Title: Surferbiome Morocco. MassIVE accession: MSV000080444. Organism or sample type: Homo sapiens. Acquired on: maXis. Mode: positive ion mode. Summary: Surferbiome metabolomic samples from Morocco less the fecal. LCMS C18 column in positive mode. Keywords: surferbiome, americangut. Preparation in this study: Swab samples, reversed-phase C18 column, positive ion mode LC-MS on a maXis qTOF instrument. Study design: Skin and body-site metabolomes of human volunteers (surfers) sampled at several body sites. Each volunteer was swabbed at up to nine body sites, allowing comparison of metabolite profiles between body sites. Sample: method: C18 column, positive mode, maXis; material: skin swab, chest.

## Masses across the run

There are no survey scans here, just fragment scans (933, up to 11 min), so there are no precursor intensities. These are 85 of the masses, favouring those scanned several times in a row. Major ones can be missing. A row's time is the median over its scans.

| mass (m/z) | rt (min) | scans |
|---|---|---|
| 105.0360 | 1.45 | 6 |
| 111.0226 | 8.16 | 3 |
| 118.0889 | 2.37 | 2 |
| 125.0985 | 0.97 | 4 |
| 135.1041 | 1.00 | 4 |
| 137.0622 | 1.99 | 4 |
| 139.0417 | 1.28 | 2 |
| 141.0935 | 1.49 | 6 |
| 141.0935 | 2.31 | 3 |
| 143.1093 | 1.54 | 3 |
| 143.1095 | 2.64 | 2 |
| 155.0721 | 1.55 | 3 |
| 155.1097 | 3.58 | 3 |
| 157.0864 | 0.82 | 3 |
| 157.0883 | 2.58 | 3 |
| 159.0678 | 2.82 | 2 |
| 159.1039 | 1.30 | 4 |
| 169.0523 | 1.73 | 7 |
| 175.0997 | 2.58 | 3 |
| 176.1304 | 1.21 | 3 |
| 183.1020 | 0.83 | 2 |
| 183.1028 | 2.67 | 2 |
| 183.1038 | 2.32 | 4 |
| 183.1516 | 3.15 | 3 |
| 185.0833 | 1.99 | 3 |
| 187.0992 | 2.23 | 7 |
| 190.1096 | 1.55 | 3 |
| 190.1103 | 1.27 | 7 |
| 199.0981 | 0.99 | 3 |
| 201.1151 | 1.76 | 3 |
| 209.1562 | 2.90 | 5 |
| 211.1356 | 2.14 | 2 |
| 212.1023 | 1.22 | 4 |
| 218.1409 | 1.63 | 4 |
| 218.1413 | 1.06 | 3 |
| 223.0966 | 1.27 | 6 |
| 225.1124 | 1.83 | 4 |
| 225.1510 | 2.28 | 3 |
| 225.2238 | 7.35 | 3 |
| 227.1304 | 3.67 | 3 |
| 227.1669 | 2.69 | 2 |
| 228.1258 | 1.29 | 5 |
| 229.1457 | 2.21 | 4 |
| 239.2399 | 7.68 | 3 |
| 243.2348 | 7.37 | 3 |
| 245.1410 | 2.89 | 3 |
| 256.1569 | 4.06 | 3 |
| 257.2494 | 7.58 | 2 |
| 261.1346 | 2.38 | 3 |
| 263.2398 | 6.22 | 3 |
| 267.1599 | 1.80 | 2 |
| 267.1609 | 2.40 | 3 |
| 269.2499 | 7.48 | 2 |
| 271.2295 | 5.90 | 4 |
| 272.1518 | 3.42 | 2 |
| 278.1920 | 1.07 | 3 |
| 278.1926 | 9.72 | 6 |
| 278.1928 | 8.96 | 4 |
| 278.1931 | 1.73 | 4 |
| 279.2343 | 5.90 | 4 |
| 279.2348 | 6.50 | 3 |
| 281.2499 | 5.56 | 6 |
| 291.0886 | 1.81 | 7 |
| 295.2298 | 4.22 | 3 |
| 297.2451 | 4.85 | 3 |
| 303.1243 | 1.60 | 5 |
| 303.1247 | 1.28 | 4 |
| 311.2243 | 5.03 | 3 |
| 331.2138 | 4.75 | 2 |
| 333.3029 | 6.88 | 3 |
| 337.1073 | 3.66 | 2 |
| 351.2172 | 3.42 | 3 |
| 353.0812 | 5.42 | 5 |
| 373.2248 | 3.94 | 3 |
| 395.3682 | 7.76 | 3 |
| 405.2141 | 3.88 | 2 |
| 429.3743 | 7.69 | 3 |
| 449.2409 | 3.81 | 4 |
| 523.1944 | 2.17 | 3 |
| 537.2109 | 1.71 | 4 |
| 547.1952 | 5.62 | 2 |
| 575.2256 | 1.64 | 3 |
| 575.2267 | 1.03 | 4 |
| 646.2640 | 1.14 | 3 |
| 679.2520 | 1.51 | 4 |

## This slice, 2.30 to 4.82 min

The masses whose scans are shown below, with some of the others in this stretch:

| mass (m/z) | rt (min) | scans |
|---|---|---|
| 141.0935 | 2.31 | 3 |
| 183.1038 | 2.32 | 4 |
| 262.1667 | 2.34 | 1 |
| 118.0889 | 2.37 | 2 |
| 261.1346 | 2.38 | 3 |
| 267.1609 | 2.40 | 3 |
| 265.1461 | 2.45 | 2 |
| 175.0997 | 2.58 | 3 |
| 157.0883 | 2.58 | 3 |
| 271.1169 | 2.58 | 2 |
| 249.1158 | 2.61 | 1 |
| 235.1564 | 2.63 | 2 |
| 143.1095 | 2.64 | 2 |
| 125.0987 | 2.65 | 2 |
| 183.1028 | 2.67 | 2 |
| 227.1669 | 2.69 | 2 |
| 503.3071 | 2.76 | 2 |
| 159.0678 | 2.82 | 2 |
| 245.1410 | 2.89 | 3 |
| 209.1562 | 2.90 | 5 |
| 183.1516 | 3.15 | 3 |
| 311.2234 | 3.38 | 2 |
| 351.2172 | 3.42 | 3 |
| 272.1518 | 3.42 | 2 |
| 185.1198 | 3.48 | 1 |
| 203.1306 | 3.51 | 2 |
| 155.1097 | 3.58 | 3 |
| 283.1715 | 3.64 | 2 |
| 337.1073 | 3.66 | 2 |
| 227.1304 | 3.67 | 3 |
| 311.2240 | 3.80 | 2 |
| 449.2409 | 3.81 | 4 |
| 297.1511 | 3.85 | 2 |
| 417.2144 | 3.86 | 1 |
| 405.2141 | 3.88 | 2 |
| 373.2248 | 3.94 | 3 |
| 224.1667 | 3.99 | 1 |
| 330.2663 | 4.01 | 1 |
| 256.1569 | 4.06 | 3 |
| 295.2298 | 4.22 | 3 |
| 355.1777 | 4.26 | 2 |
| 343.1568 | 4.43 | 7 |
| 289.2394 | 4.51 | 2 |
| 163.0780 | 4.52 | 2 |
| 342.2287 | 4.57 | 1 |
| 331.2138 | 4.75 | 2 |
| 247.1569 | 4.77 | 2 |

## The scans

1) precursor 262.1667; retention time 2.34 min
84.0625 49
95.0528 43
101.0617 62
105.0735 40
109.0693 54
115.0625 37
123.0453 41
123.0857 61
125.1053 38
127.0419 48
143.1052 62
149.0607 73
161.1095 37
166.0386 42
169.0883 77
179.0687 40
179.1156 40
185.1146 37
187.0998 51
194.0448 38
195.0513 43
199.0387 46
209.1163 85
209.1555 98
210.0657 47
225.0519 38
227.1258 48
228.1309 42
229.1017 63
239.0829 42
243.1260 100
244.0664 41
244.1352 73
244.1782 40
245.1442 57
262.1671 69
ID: Tentative composition C12H24NO5+. This spectrum alone may not be enough to confirm it. Some main peaks are unassigned, so the spectrum may be mixed.

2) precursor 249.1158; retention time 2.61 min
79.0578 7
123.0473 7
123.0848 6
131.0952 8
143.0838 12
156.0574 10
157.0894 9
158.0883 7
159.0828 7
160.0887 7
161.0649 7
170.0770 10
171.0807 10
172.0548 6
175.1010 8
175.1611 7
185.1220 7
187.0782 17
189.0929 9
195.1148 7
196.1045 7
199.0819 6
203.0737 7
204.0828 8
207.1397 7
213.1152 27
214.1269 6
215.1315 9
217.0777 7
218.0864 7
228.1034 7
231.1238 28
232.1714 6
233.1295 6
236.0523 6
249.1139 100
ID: Tentative composition C14H17O4+. A better scan would help confirm this.

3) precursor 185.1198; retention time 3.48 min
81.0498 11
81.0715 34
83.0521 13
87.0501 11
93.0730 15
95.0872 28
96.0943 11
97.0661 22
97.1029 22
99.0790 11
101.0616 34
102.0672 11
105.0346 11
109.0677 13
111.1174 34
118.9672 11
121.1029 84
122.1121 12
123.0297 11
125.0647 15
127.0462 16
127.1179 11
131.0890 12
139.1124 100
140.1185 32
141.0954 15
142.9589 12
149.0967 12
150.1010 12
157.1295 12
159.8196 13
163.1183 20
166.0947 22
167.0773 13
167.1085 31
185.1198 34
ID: The ion is C10H17O3+. Estimated probability 0.99.
Assigned peaks:
- 185.1198 C10H17O3+ precursor
- 167.1085 C10H15O2+
- 149.0967 C10H13O+
- 139.1124 C9H15O+
- 121.1029 C9H13+
- 111.1174 C8H15+
- 105.0346 C7H5O+
- 101.0616 C5H9O2+
- 97.1029 C7H13+
- 97.0661 C6H9O+
- 95.0872 C7H11+
- 81.0715 C6H9+

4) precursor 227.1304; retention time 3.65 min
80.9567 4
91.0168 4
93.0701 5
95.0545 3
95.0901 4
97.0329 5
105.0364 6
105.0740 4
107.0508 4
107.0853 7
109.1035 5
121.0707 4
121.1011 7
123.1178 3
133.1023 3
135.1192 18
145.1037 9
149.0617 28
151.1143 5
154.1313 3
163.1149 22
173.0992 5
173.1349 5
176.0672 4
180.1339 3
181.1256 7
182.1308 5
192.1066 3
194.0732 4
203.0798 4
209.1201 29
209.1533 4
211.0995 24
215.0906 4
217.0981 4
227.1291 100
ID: Likely formula C12H18O4 ([M+H]+, ion C12H19O4+). Estimated probability 0.85.
Assigned peaks:
- 227.1291 C12H19O4+ precursor
- 211.0995 C11H15O4+
- 209.1201 C12H17O3+
- 181.1256 C11H17O2+
- 173.0992 C12H13O+
- 163.1149 C11H15O+
- 151.1143 C10H15O+
- 149.0617 C9H9O2+
- 145.1037 C11H13+
- 135.1192 C10H15+
- 133.1023 C10H13+
- 123.1178 C9H15+
- 121.1011 C9H13+
- 109.1035 C8H13+
- 107.0853 C8H11+
- 107.0508 C7H7O+
- 93.0701 C7H9+

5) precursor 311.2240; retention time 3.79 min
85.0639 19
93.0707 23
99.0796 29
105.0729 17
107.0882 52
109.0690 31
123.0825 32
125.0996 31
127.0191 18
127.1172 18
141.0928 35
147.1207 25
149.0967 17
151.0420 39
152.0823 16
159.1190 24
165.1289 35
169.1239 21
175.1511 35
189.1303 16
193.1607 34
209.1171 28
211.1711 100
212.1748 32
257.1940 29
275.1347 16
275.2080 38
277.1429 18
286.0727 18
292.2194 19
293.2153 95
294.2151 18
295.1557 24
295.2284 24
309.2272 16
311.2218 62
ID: The ion is C18H31O4+. Estimated probability 0.94.
Assigned peaks:
- 311.2218 C18H31O4+ precursor
- 293.2153 C18H29O3+
- 257.1940 C18H25O+
- 211.1711 C13H23O2+
- 209.1171 C12H17O3+
- 193.1607 C13H21O+
- 175.1511 C13H19+
- 169.1239 C10H17O2+
- 165.1289 C11H17O+
- 159.1190 C12H15+
- 151.0420 C8H7O3+
- 149.0967 C10H13O+
- 141.0928 C8H13O2+
- 123.0825 C8H11O+
- 107.0882 C8H11+
- 99.0796 C6H11O+
- 93.0707 C7H9+
- 85.0639 C5H9O+

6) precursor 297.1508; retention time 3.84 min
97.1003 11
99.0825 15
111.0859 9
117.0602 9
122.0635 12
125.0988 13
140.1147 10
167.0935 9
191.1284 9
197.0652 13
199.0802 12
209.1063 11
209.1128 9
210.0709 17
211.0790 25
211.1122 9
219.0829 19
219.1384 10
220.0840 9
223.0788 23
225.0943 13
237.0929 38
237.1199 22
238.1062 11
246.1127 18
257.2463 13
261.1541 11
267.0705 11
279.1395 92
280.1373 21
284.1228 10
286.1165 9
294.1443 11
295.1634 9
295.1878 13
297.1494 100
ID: The ion is C19H21O3+. Estimated probability 0.97.
Assigned peaks:
- 297.1494 C19H21O3+ precursor
- 279.1395 C19H19O2+
- 237.0929 C16H13O2+
- 225.0943 C15H13O2+
- 223.0788 C15H11O2+
- 219.0829 C16H11O+
- 211.1122 C15H15O+
- 211.0790 C14H11O2+
- 125.0988 C8H13O+
- 99.0825 C6H11O+
- 97.1003 C7H13+

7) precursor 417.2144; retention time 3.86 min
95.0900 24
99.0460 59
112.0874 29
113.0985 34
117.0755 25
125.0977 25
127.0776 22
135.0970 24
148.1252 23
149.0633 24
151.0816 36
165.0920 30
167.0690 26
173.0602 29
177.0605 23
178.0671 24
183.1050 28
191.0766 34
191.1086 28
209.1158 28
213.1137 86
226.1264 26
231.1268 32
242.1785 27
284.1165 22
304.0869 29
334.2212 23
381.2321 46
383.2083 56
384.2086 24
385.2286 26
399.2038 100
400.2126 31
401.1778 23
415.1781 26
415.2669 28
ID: Mass differences fit H2O to 399.2038. Small ions: 113.0985 C7H13O+. Formula candidates: C22H27F2N4O2+ 0.21; C21H29N4O5+ 0.11. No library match.

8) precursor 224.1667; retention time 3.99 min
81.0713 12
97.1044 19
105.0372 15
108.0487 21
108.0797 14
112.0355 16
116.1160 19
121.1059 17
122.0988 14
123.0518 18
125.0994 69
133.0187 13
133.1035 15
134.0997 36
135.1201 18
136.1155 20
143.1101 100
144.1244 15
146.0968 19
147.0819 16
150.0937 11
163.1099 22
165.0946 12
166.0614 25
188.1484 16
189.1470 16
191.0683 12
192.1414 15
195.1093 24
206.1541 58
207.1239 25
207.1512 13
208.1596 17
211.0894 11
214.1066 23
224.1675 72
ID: The ion is C13H22NO2+. A better scan would help confirm this. Some main peaks are unassigned, so the spectrum may be mixed.

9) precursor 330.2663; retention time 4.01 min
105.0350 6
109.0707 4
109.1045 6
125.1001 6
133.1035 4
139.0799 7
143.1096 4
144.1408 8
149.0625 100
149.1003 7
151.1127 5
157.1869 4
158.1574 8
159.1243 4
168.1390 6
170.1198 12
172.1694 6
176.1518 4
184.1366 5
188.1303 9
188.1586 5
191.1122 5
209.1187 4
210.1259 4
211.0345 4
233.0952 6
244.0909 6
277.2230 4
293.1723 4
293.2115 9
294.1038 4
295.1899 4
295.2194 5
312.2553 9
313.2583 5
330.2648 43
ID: Tentative composition C18H36NO4+. Estimated probability 0.85.
Assigned peaks:
- 330.2648 C18H36NO4+ precursor
- 312.2553 C18H34NO3+
- 188.1303 C9H18NO3+
- 184.1366 C10H18NO2+
- 172.1694 C10H22NO+
- 170.1198 C9H16NO2+
- 168.1390 C10H18NO+
- 151.1127 C10H15O+
- 149.0625 C9H9O2+
- 144.1408 C8H18NO+
- 143.1096 C8H15O2+
- 105.0350 C7H5O+

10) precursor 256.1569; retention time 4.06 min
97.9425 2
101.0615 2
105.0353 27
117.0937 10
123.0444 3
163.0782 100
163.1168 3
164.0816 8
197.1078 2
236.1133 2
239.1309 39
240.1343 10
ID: The ion is C13H22NO4+. Estimated probability 1.00. Class: Benzene and substituted derivatives.
Assigned peaks:
- 239.1309 C13H19O4+
- 163.0782 C10H11O2+
- 117.0937 C6H13O2+
- 105.0353 C7H5O+

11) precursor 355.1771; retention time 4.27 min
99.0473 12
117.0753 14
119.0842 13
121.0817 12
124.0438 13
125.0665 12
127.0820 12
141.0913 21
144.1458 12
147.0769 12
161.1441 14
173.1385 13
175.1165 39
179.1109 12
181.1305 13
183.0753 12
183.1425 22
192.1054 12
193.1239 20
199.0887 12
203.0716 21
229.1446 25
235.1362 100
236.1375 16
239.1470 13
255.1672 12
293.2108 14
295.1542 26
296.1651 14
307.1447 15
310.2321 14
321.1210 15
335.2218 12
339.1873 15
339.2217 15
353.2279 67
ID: Mass differences fit C2H4O2 to 295.1542, C6H10O5 to 193.1239. Formula: undetermined. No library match.

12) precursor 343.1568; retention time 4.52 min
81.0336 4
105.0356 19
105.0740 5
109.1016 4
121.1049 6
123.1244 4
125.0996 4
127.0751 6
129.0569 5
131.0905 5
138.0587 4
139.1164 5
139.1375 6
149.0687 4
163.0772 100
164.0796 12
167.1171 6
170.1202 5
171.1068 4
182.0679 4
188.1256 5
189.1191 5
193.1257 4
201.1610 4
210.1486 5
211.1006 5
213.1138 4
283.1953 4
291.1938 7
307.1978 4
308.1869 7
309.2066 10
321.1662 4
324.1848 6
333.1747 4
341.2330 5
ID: Tentatively Di(propylene glycol) dibenzoate, CC(COCC(C)OC(=O)c1ccccc1)OC(=O)c1ccccc1 (C20H22O5, [M+H]+). Estimated probability 0.54.
Assigned peaks:
- 213.1138 C11H17O4+
- 193.1257 C12H17O2+
- 163.0772 C10H11O2+
- 129.0569 C6H9O3+
- 127.0751 C7H11O2+
- 109.1016 C8H13+
- 105.0356 C7H5O+
- 81.0336 C5H5O+
Structure candidates for C20H22O5 [M+H]+, most likely first:
- Di(propylene glycol) dibenzoate, CC(COCC(C)OC(=O)c1ccccc1)OC(=O)c1ccccc1 (54%)
- 2-(2-benzoyloxypropoxy)propyl benzoate, CC(COC(=O)c1ccccc1)OCC(C)OC(=O)c1ccccc1 (7%)
- 3-(3-benzoyloxypropoxy)propyl benzoate, O=C(OCCCOCCCOC(=O)c1ccccc1)c1ccccc1 (5%)
- none of these (34%)

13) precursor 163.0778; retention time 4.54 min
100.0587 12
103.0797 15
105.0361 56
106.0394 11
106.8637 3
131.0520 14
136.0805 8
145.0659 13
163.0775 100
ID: The ion is C10H11O2+. A better scan would help confirm this. Estimated probability 0.93.
Assigned peaks:
- 163.0775 C10H11O2+ precursor
- 145.0659 C10H9O+
- 131.0520 C9H7O+
- 105.0361 C7H5O+
Structure candidates for C10H10O2 [M+H]+, most likely first:
- Allyl benzoate, C=CCOC(=O)c1ccccc1 (39%)
- Benzoylacetone, CC(=O)CC(=O)c1ccccc1 (14%)
- none of these (47%)

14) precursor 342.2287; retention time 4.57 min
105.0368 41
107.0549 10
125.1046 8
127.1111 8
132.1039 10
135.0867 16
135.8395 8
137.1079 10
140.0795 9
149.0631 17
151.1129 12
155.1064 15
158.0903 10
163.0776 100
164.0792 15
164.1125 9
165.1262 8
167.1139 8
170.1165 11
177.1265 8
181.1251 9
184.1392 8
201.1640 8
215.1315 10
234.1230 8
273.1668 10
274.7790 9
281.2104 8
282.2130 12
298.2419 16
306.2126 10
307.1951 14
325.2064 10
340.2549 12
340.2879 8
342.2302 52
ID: Tentative composition C18H32NO5+. A better scan would help confirm this. Estimated probability 0.73.
Assigned peaks:
- 342.2302 C18H32NO5+ precursor
- 325.2064 C18H29O5+
- 307.1951 C18H27O4+
- 298.2419 C17H32NO3+
- 215.1315 C11H19O4+
- 201.1640 C15H21+
- 181.1251 C11H17O2+
- 163.0776 C10H11O2+
- 155.1064 C9H15O2+
- 151.1129 C10H15O+
- 132.1039 C6H14NO2+

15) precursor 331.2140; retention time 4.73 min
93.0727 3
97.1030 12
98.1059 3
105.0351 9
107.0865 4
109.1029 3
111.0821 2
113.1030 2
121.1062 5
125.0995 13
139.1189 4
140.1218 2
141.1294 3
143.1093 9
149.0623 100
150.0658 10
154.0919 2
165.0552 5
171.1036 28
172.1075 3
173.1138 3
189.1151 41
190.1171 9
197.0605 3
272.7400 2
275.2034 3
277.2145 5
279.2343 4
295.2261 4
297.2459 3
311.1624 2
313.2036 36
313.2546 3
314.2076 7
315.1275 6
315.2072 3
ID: Tentative composition C17H31O6+. Estimated probability 0.70.
Assigned peaks:
- 313.2036 C17H29O5+
- 189.1151 C9H17O4+
- 171.1036 C9H15O3+
- 165.0552 C9H9O3+
- 149.0623 C9H9O2+
- 143.1093 C8H15O2+
- 107.0865 C8H11+
- 105.0351 C7H5O+
- 97.1030 C7H13+
Structure candidates for C17H30O6 [M+H]+, most likely first:
- O=C(O)CCCCCCCOC(=O)CCCCCCCC(=O)O (in silico) (10%)
- none of these (90%)

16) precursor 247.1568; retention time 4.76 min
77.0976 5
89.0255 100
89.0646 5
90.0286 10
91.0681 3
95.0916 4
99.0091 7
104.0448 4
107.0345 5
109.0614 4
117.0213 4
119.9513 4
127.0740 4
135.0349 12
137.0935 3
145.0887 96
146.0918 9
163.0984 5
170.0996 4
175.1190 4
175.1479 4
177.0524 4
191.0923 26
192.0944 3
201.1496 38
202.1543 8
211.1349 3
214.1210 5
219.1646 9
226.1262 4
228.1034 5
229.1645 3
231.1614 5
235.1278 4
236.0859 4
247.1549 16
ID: Likely formula C12H22O5 ([M+H]+, ion C12H23O5+). Estimated probability 0.96.
Assigned peaks:
- 247.1549 C12H23O5+ precursor
- 201.1496 C11H21O3+
- 191.0923 C8H15O5+
- 163.0984 C7H15O4+
- 145.0887 C7H13O3+
- 107.0345 C3H7O4+
- 99.0091 C4H3O3+
- 89.0255 C3H5O3+
Structure candidates for C12H22O5 [M+H]+, most likely first:
- dibutyl (s)-malate, CCCCOC(=O)CC(O)C(=O)OCCCC (19%)
- butyl 2-(2-butoxy-2-oxoethoxy)acetate, CCCCOC(=O)COCC(=O)OCCCC (6%)
- none of these (75%)

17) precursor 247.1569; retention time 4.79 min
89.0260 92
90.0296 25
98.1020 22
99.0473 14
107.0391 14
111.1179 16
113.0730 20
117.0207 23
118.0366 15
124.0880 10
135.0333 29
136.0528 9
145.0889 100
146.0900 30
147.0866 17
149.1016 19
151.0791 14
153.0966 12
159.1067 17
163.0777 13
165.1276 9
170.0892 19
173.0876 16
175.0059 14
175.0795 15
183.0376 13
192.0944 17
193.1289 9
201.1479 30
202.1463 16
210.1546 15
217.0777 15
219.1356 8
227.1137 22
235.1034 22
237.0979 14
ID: The ion is C12H23O5+. A better scan would help confirm this. Some main peaks are unassigned, so the spectrum may be mixed.

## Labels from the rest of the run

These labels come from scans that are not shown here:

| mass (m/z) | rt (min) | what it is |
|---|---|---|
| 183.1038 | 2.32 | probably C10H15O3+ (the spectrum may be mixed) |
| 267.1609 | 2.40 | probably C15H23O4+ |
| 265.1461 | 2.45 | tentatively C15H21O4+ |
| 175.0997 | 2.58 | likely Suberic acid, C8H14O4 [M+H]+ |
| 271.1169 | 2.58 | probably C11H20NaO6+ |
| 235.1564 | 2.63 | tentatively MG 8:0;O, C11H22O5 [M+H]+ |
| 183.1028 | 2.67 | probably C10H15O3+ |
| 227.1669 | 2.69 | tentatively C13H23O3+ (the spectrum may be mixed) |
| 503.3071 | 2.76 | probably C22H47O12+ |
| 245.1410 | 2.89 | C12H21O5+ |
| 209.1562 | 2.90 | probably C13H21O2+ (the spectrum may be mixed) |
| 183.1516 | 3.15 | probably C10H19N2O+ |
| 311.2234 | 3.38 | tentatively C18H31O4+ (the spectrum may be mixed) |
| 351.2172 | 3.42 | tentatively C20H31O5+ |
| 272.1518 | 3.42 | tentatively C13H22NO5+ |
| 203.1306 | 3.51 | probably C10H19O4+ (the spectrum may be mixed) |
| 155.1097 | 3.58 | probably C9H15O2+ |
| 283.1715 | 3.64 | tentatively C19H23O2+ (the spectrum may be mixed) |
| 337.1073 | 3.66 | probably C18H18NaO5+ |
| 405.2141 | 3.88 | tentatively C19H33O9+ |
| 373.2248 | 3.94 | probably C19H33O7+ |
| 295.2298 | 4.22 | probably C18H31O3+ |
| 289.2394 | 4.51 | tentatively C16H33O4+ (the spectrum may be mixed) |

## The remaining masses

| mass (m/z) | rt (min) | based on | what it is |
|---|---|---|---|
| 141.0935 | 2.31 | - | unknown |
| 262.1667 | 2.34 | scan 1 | tentatively C12H24NO5+ (the spectrum may be mixed) |
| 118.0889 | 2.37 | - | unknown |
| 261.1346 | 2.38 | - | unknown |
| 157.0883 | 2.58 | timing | probably [M+H-H2O]+ of the molecule that gives 175.0997 (likely Suberic acid) |
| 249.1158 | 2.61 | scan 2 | tentatively C14H17O4+ |
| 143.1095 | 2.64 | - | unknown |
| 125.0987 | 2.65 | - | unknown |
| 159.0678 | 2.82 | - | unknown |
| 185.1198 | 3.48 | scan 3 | C10H17O3+ |
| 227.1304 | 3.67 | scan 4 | probably C12H18O4 [M+H]+ |
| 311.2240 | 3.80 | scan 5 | C18H31O4+ |
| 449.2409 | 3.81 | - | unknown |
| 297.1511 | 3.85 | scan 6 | C19H21O3+ |
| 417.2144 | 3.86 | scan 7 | unknown |
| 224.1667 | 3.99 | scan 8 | probably C13H22NO2+ (the spectrum may be mixed) |
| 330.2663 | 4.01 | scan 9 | tentatively C18H36NO4+ |
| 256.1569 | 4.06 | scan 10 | C13H22NO4+ |
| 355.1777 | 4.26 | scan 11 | unknown |
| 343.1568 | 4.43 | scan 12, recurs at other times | tentatively Di(propylene glycol) dibenzoate, C20H22O5 [M+H]+, usually a lab contaminant (perhaps background, or a peak's tail) |
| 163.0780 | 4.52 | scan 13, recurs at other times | probably C10H11O2+ (perhaps background, or a peak's tail) |
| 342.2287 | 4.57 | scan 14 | tentatively C18H32NO5+ |
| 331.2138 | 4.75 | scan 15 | tentatively C17H31O6+ |
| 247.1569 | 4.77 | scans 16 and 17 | probably C12H22O5 [M+H]+ |

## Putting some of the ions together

- At 2.58 min, 2 masses probably come from one molecule, likely Suberic acid (C8H14O4): 175.0997 [M+H]+ and 157.0883 [M+H-H2O]+.